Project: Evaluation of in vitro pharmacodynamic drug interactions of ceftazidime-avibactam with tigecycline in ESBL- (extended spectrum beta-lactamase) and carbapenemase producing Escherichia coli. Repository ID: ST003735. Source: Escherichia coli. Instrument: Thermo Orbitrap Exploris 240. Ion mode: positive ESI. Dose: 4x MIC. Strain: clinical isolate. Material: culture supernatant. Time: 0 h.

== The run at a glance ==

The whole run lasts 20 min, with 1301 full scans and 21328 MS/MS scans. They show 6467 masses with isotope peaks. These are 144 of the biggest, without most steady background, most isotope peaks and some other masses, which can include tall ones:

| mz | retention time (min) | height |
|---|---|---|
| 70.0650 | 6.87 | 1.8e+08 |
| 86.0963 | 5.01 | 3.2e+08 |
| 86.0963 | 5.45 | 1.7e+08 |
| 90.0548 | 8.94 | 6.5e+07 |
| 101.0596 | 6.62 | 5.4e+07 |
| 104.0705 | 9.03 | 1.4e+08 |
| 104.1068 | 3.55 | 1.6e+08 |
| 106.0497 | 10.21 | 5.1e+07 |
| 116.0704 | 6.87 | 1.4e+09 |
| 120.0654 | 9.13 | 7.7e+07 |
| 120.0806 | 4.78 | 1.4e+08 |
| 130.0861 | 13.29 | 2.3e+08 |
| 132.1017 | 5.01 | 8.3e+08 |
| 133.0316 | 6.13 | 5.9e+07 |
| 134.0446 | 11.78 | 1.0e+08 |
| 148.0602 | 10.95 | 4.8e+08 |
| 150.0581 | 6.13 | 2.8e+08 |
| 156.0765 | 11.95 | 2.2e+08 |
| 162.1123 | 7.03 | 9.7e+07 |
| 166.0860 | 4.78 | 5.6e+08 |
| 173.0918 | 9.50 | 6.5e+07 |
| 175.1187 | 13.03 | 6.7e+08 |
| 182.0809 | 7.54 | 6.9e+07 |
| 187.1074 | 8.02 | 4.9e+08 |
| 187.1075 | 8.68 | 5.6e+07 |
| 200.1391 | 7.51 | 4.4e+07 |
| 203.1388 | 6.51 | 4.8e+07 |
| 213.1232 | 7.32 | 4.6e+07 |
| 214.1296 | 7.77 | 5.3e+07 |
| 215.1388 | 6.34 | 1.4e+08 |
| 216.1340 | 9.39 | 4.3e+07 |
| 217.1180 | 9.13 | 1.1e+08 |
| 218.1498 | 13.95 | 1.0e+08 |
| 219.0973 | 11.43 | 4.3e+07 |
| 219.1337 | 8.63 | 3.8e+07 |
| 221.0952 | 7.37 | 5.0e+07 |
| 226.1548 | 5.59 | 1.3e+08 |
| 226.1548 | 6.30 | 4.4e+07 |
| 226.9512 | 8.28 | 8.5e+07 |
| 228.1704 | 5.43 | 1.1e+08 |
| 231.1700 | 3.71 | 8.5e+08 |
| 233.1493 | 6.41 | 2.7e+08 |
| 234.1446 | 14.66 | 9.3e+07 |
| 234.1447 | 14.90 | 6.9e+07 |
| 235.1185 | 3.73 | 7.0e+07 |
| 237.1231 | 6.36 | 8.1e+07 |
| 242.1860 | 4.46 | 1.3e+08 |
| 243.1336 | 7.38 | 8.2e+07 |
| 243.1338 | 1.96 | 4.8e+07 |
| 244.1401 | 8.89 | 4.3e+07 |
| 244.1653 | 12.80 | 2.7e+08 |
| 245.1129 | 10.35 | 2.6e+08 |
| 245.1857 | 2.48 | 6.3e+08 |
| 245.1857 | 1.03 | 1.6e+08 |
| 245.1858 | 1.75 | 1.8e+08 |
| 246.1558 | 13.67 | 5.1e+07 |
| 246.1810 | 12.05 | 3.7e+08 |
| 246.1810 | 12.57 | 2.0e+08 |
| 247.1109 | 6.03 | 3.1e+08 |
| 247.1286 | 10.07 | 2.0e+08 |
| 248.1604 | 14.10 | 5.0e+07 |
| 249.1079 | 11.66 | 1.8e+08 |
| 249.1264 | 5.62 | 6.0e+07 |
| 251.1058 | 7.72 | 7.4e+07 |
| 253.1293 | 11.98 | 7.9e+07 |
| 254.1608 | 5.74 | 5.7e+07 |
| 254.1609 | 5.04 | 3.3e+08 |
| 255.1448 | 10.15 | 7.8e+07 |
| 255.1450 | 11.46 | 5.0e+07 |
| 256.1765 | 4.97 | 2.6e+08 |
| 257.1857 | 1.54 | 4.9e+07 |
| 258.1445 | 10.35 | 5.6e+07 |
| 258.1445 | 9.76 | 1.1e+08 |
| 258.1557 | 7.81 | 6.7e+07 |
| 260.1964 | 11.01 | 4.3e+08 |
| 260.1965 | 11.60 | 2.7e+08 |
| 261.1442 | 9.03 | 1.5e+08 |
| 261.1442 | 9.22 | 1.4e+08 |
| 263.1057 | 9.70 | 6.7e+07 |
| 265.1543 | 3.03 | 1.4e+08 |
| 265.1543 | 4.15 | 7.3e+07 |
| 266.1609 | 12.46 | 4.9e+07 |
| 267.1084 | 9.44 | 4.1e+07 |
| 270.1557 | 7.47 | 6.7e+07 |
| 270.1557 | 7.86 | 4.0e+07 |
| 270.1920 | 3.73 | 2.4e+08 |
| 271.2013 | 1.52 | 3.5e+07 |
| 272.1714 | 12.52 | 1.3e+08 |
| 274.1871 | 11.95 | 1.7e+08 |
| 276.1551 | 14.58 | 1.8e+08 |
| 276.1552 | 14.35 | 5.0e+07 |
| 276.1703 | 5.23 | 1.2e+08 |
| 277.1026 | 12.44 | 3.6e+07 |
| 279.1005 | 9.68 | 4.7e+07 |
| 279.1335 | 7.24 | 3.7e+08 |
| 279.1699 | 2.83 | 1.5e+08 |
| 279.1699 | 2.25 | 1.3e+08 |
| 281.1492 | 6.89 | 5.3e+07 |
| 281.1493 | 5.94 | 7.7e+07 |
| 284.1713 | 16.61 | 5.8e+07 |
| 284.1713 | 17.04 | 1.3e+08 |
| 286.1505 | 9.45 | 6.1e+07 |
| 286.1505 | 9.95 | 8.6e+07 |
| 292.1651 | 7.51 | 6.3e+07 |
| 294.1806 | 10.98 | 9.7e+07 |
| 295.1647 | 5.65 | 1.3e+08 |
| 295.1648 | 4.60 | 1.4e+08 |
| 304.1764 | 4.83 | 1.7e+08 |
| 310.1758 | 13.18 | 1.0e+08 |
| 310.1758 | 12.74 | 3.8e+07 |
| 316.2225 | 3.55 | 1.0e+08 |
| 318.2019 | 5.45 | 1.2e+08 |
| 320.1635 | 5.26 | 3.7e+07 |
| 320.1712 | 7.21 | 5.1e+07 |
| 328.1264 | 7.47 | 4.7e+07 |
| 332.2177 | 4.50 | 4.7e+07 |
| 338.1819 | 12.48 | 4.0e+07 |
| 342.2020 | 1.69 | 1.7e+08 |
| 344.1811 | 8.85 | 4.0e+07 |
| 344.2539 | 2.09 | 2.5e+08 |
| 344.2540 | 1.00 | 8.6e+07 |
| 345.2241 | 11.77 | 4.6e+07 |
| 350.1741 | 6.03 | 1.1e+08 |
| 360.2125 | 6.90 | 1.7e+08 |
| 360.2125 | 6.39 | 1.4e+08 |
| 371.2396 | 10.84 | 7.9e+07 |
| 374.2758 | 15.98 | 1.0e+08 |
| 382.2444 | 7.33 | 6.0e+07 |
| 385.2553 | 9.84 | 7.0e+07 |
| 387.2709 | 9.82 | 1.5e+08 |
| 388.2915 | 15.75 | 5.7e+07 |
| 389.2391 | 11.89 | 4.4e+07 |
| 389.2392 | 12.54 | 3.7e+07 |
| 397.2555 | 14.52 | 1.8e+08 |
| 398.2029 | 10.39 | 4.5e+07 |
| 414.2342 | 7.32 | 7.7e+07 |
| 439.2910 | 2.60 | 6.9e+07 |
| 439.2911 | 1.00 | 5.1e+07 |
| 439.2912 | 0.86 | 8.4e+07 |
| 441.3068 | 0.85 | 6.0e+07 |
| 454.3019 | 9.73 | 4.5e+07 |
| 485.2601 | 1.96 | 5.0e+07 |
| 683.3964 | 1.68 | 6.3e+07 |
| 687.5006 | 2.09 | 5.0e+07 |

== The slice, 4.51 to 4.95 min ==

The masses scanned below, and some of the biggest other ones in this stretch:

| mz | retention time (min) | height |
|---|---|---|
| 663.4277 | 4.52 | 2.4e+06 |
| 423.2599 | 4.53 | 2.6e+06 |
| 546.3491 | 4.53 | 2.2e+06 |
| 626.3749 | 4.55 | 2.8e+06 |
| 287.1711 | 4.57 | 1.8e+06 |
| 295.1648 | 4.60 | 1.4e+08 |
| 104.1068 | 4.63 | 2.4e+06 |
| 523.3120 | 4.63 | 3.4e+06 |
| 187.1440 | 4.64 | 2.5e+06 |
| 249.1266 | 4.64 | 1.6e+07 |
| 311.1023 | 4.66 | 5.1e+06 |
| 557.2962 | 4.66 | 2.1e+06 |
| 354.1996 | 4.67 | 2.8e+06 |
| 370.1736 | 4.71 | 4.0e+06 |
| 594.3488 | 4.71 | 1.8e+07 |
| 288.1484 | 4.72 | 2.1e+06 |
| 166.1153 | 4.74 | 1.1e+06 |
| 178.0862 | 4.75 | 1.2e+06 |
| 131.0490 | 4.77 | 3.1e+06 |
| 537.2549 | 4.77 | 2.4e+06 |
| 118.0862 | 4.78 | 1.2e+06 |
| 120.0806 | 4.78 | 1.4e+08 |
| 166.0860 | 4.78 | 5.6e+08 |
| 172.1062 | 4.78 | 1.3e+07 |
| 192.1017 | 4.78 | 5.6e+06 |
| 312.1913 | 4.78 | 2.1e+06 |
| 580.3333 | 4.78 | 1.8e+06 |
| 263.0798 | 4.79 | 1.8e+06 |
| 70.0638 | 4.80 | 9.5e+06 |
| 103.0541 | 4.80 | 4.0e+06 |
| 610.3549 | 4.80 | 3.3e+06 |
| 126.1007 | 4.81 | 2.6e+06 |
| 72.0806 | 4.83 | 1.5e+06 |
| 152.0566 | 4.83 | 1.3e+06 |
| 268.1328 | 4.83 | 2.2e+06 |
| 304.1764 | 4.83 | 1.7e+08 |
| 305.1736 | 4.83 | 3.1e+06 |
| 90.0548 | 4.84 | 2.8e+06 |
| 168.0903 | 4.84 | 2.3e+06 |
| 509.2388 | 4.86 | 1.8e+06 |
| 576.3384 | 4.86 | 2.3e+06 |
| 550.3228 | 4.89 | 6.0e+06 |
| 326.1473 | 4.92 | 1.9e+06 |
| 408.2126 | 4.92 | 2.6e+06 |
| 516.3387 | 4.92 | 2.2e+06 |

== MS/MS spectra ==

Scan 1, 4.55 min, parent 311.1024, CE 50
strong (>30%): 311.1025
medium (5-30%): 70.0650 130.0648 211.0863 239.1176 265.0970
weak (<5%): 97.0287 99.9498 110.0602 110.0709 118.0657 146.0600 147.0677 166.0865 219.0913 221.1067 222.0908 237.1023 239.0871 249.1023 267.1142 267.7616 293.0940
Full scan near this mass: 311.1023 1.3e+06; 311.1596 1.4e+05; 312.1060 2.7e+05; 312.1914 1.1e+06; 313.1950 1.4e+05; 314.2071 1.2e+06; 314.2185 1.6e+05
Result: Fragments: 265.0970 C16H13N2O2+, 239.1176 C15H15N2O+, 211.0863 C13H11N2O+, 70.0650 C4H8N+. Likely formula C17H14N2O4 ([M+H]+, ion C17H15N2O4+). (p = 0.75)

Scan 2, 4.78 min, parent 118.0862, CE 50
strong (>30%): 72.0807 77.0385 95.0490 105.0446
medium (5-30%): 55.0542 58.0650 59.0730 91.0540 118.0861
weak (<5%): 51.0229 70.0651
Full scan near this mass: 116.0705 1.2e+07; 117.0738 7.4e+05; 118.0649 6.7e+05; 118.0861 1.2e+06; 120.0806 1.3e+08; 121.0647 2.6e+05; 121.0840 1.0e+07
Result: Fragment formulas: 72.0807 C4H10N+, 58.0650 C3H8N+, 55.0542 C4H7+. Ion formula C5H12NO2+; adduct and structure open. Much of the strong signal is not assigned to this ion.

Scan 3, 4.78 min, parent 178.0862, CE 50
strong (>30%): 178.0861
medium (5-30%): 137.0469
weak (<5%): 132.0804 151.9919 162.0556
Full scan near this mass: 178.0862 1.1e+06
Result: Fragments: 162.0556 C9H8NO2+, 132.0804 C9H10N+. Likely formula C10H11NO2 ([M+H]+, ion C10H12NO2+). (p = 0.85)

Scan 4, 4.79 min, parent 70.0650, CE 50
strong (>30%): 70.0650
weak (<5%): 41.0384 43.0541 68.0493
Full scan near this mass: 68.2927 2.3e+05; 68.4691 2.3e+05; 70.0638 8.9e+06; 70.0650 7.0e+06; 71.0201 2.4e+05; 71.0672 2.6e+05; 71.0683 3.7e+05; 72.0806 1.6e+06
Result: Assigned product ions: 43.0541 C3H7+, 41.0384 C3H5+. Ion formula C4H8N+; adduct and structure open. (p = 0.99)

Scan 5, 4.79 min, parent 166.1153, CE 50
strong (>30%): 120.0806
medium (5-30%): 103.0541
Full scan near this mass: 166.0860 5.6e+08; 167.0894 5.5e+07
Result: Unassigned. The spectrum may be mixed.

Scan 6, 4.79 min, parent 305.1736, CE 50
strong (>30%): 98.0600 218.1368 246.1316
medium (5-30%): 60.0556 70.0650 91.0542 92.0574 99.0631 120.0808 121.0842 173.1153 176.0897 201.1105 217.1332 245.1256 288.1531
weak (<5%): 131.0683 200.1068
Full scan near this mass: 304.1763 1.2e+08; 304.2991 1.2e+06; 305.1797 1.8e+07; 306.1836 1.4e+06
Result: Low-mass fragments fit 120.0808 C8H10N+, 98.0600 C5H8NO+, 91.0542 C7H7+, 70.0650 C4H8N+. Possible markers: 91.0542 (benzyl or tropylium). The spectrum may be mixed.

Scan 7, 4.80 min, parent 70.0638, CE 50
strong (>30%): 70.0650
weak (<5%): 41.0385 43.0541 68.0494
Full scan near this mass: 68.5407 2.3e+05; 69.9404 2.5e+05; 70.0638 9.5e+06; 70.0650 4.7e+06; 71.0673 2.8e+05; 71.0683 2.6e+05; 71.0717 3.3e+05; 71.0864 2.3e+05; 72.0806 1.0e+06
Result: Fragments: 43.0541 C3H7+, 41.0385 C3H5+. Tentative composition C4H8N+. (p = 0.88)

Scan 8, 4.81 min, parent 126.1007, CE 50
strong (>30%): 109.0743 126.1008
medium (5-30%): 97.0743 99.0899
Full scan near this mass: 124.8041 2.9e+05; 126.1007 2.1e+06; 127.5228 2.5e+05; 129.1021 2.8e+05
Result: Losses from the precursor: NH3 to 109.0743, HCN to 99.0899.

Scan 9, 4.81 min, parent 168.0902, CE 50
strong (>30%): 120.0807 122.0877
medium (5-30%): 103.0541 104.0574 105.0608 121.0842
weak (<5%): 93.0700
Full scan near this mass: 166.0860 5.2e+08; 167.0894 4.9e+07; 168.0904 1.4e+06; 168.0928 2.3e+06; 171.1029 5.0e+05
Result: Low-mass fragments fit 120.0807 C8H10N+, 103.0541 C8H7+. Possible markers: 120.0807 (phenylalanine immonium).

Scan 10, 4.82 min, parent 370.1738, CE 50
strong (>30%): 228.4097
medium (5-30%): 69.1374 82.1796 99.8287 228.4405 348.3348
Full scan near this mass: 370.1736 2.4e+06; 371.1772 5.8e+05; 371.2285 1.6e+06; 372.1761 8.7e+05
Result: Ion formula C15H29KN3O5+; adduct and structure open. This ion alone may not settle the call. Much of the strong signal is not assigned to this ion.

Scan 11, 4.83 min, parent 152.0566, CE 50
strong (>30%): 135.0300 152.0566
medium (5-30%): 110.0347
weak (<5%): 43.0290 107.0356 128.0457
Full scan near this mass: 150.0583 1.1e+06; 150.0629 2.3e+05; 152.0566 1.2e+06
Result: Peaks explained: 135.0300 C5H3N4O+, 110.0347 C4H4N3O+. Ion formula C5H6N5O+; adduct and structure open. (p = 1.00) Class: Imidazopyrimidines.

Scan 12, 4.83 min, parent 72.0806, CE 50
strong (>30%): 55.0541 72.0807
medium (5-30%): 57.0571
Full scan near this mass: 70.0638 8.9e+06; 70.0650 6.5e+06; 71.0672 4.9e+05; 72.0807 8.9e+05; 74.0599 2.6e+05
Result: Ion formula C4H10N+; adduct and structure open. Possibly formed in the source. (p = 1.00)

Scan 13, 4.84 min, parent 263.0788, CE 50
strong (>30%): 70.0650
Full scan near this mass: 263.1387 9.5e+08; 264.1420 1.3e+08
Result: Ion formula C11H16KN2O3+; adduct and structure open. This ion alone may not settle the call. (p = 0.94) The spectrum may be mixed.

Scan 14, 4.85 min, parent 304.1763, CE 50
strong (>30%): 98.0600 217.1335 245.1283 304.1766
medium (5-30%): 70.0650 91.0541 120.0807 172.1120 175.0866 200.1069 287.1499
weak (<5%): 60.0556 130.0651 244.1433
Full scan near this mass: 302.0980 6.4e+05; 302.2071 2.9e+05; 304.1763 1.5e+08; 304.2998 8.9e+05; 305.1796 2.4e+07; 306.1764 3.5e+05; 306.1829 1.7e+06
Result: Assigned ions: 245.1283 C14H17N2O2+, 98.0600 C5H8NO+. [M+H]+ of C15H21N5O2; probably N=C(N)NCCCC1NC(=O)C(Cc2ccccc2)NC1=O or a near isomer. (p = 0.77) Class: Carboxylic acids and derivatives.

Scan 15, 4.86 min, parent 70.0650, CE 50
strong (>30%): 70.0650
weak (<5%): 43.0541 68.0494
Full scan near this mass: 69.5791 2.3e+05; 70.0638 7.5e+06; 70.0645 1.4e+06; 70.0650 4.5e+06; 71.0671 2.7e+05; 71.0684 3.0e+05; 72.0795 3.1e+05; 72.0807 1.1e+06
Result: Ion formula C4H8N+; adduct and structure open. (p = 0.99)

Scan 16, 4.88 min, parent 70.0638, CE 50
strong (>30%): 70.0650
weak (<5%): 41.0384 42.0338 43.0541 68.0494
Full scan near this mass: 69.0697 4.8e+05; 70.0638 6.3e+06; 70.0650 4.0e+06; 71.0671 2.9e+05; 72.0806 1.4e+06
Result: Fragment formulas: 43.0541 C3H7+, 42.0338 C2H4N+, 41.0384 C3H5+. Tentative composition C4H8N+. (p = 0.88)

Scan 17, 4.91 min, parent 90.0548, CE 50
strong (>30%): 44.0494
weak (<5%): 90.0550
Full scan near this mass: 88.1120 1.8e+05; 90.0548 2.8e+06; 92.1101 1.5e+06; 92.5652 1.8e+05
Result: Likely formula C3H7NO2 ([M+H]+, ion C3H8NO2+). A better scan would help confirm this. (p = 0.78).
Ranked candidates for C3H7NO2 [M+H]+: 31% Alanine, CC(N)C(=O)O | 4% beta-Alanine, NCCC(=O)O | 3% Sarcosine, CNCC(=O)O | 62% not listed

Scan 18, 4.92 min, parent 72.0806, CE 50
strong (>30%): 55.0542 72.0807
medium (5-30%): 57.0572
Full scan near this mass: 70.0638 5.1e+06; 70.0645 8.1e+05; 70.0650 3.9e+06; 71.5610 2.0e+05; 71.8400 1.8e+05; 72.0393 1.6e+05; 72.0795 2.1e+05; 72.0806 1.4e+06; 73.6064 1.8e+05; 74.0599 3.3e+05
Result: Ion formula C4H10N+; adduct and structure open. (p = 1.00)

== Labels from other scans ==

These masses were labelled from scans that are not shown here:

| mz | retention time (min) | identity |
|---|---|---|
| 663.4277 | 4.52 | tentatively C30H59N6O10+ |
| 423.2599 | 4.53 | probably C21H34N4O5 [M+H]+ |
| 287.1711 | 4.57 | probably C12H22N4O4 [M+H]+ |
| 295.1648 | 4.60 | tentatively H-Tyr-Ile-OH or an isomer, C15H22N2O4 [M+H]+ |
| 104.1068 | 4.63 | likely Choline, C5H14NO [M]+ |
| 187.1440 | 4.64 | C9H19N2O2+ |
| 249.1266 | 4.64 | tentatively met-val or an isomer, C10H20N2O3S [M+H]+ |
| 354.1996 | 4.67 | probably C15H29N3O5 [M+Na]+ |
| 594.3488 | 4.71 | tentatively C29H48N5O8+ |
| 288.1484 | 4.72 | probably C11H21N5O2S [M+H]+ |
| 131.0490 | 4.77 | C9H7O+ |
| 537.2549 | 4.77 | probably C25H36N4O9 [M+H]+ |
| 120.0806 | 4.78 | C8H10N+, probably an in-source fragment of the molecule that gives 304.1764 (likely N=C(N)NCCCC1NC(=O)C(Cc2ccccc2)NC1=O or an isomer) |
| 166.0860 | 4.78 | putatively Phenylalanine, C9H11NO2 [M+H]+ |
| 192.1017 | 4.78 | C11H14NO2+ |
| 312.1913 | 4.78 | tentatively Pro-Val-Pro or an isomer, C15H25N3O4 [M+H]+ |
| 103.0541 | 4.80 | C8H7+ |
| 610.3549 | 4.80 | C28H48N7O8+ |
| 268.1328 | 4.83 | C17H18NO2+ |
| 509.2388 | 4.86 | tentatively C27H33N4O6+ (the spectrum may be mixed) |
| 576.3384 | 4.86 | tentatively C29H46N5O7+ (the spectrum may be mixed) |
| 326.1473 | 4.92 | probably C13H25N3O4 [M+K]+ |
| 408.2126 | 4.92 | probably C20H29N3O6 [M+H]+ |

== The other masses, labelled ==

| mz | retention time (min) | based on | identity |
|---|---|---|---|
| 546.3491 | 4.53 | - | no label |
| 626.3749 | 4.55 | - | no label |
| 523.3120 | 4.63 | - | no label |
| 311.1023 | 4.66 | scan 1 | probably C17H14N2O4 [M+H]+ |
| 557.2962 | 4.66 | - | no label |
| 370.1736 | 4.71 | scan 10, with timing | probably [M+K]+ of the molecule that gives 354.1996 (C15H29N3O5) |
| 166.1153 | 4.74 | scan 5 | no label |
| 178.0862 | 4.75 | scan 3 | probably C10H11NO2 [M+H]+ |
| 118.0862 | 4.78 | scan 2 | probably C5H12NO2+ (the spectrum may be mixed) |
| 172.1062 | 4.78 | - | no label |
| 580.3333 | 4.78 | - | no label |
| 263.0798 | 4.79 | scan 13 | probably C11H16KN2O3+ (the spectrum may be mixed) |
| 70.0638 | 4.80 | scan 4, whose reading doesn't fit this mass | no label |
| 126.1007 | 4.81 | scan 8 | no label |
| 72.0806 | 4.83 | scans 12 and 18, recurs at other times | C4H10N+ (perhaps background, or a peak's tail) |
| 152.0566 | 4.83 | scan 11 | C5H6N5O+ |
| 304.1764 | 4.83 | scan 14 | likely N=C(N)NCCCC1NC(=O)C(Cc2ccccc2)NC1=O or an isomer, C15H21N5O2 [M+H]+ |
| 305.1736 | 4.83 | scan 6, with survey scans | probably an isotope peak of 304.1764 |
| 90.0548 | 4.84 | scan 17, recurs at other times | probably C3H7NO2 [M+H]+ (perhaps background, or a peak's tail) |
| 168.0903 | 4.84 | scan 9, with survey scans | probably an isotope peak of 166.0860 |
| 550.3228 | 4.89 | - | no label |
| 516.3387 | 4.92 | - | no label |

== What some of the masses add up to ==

- At 4.67 min, 2 masses probably come from one molecule, C15H29N3O5: 354.1996 [M+Na]+ and 370.1736 [M+K]+.
- At 4.83 min, 2 masses probably come from one molecule, likely N=C(N)NCCCC1NC(=O)C(Cc2ccccc2)NC1=O or an isomer (C15H21N5O2): 304.1764 [M+H]+ and 120.0806 fragment.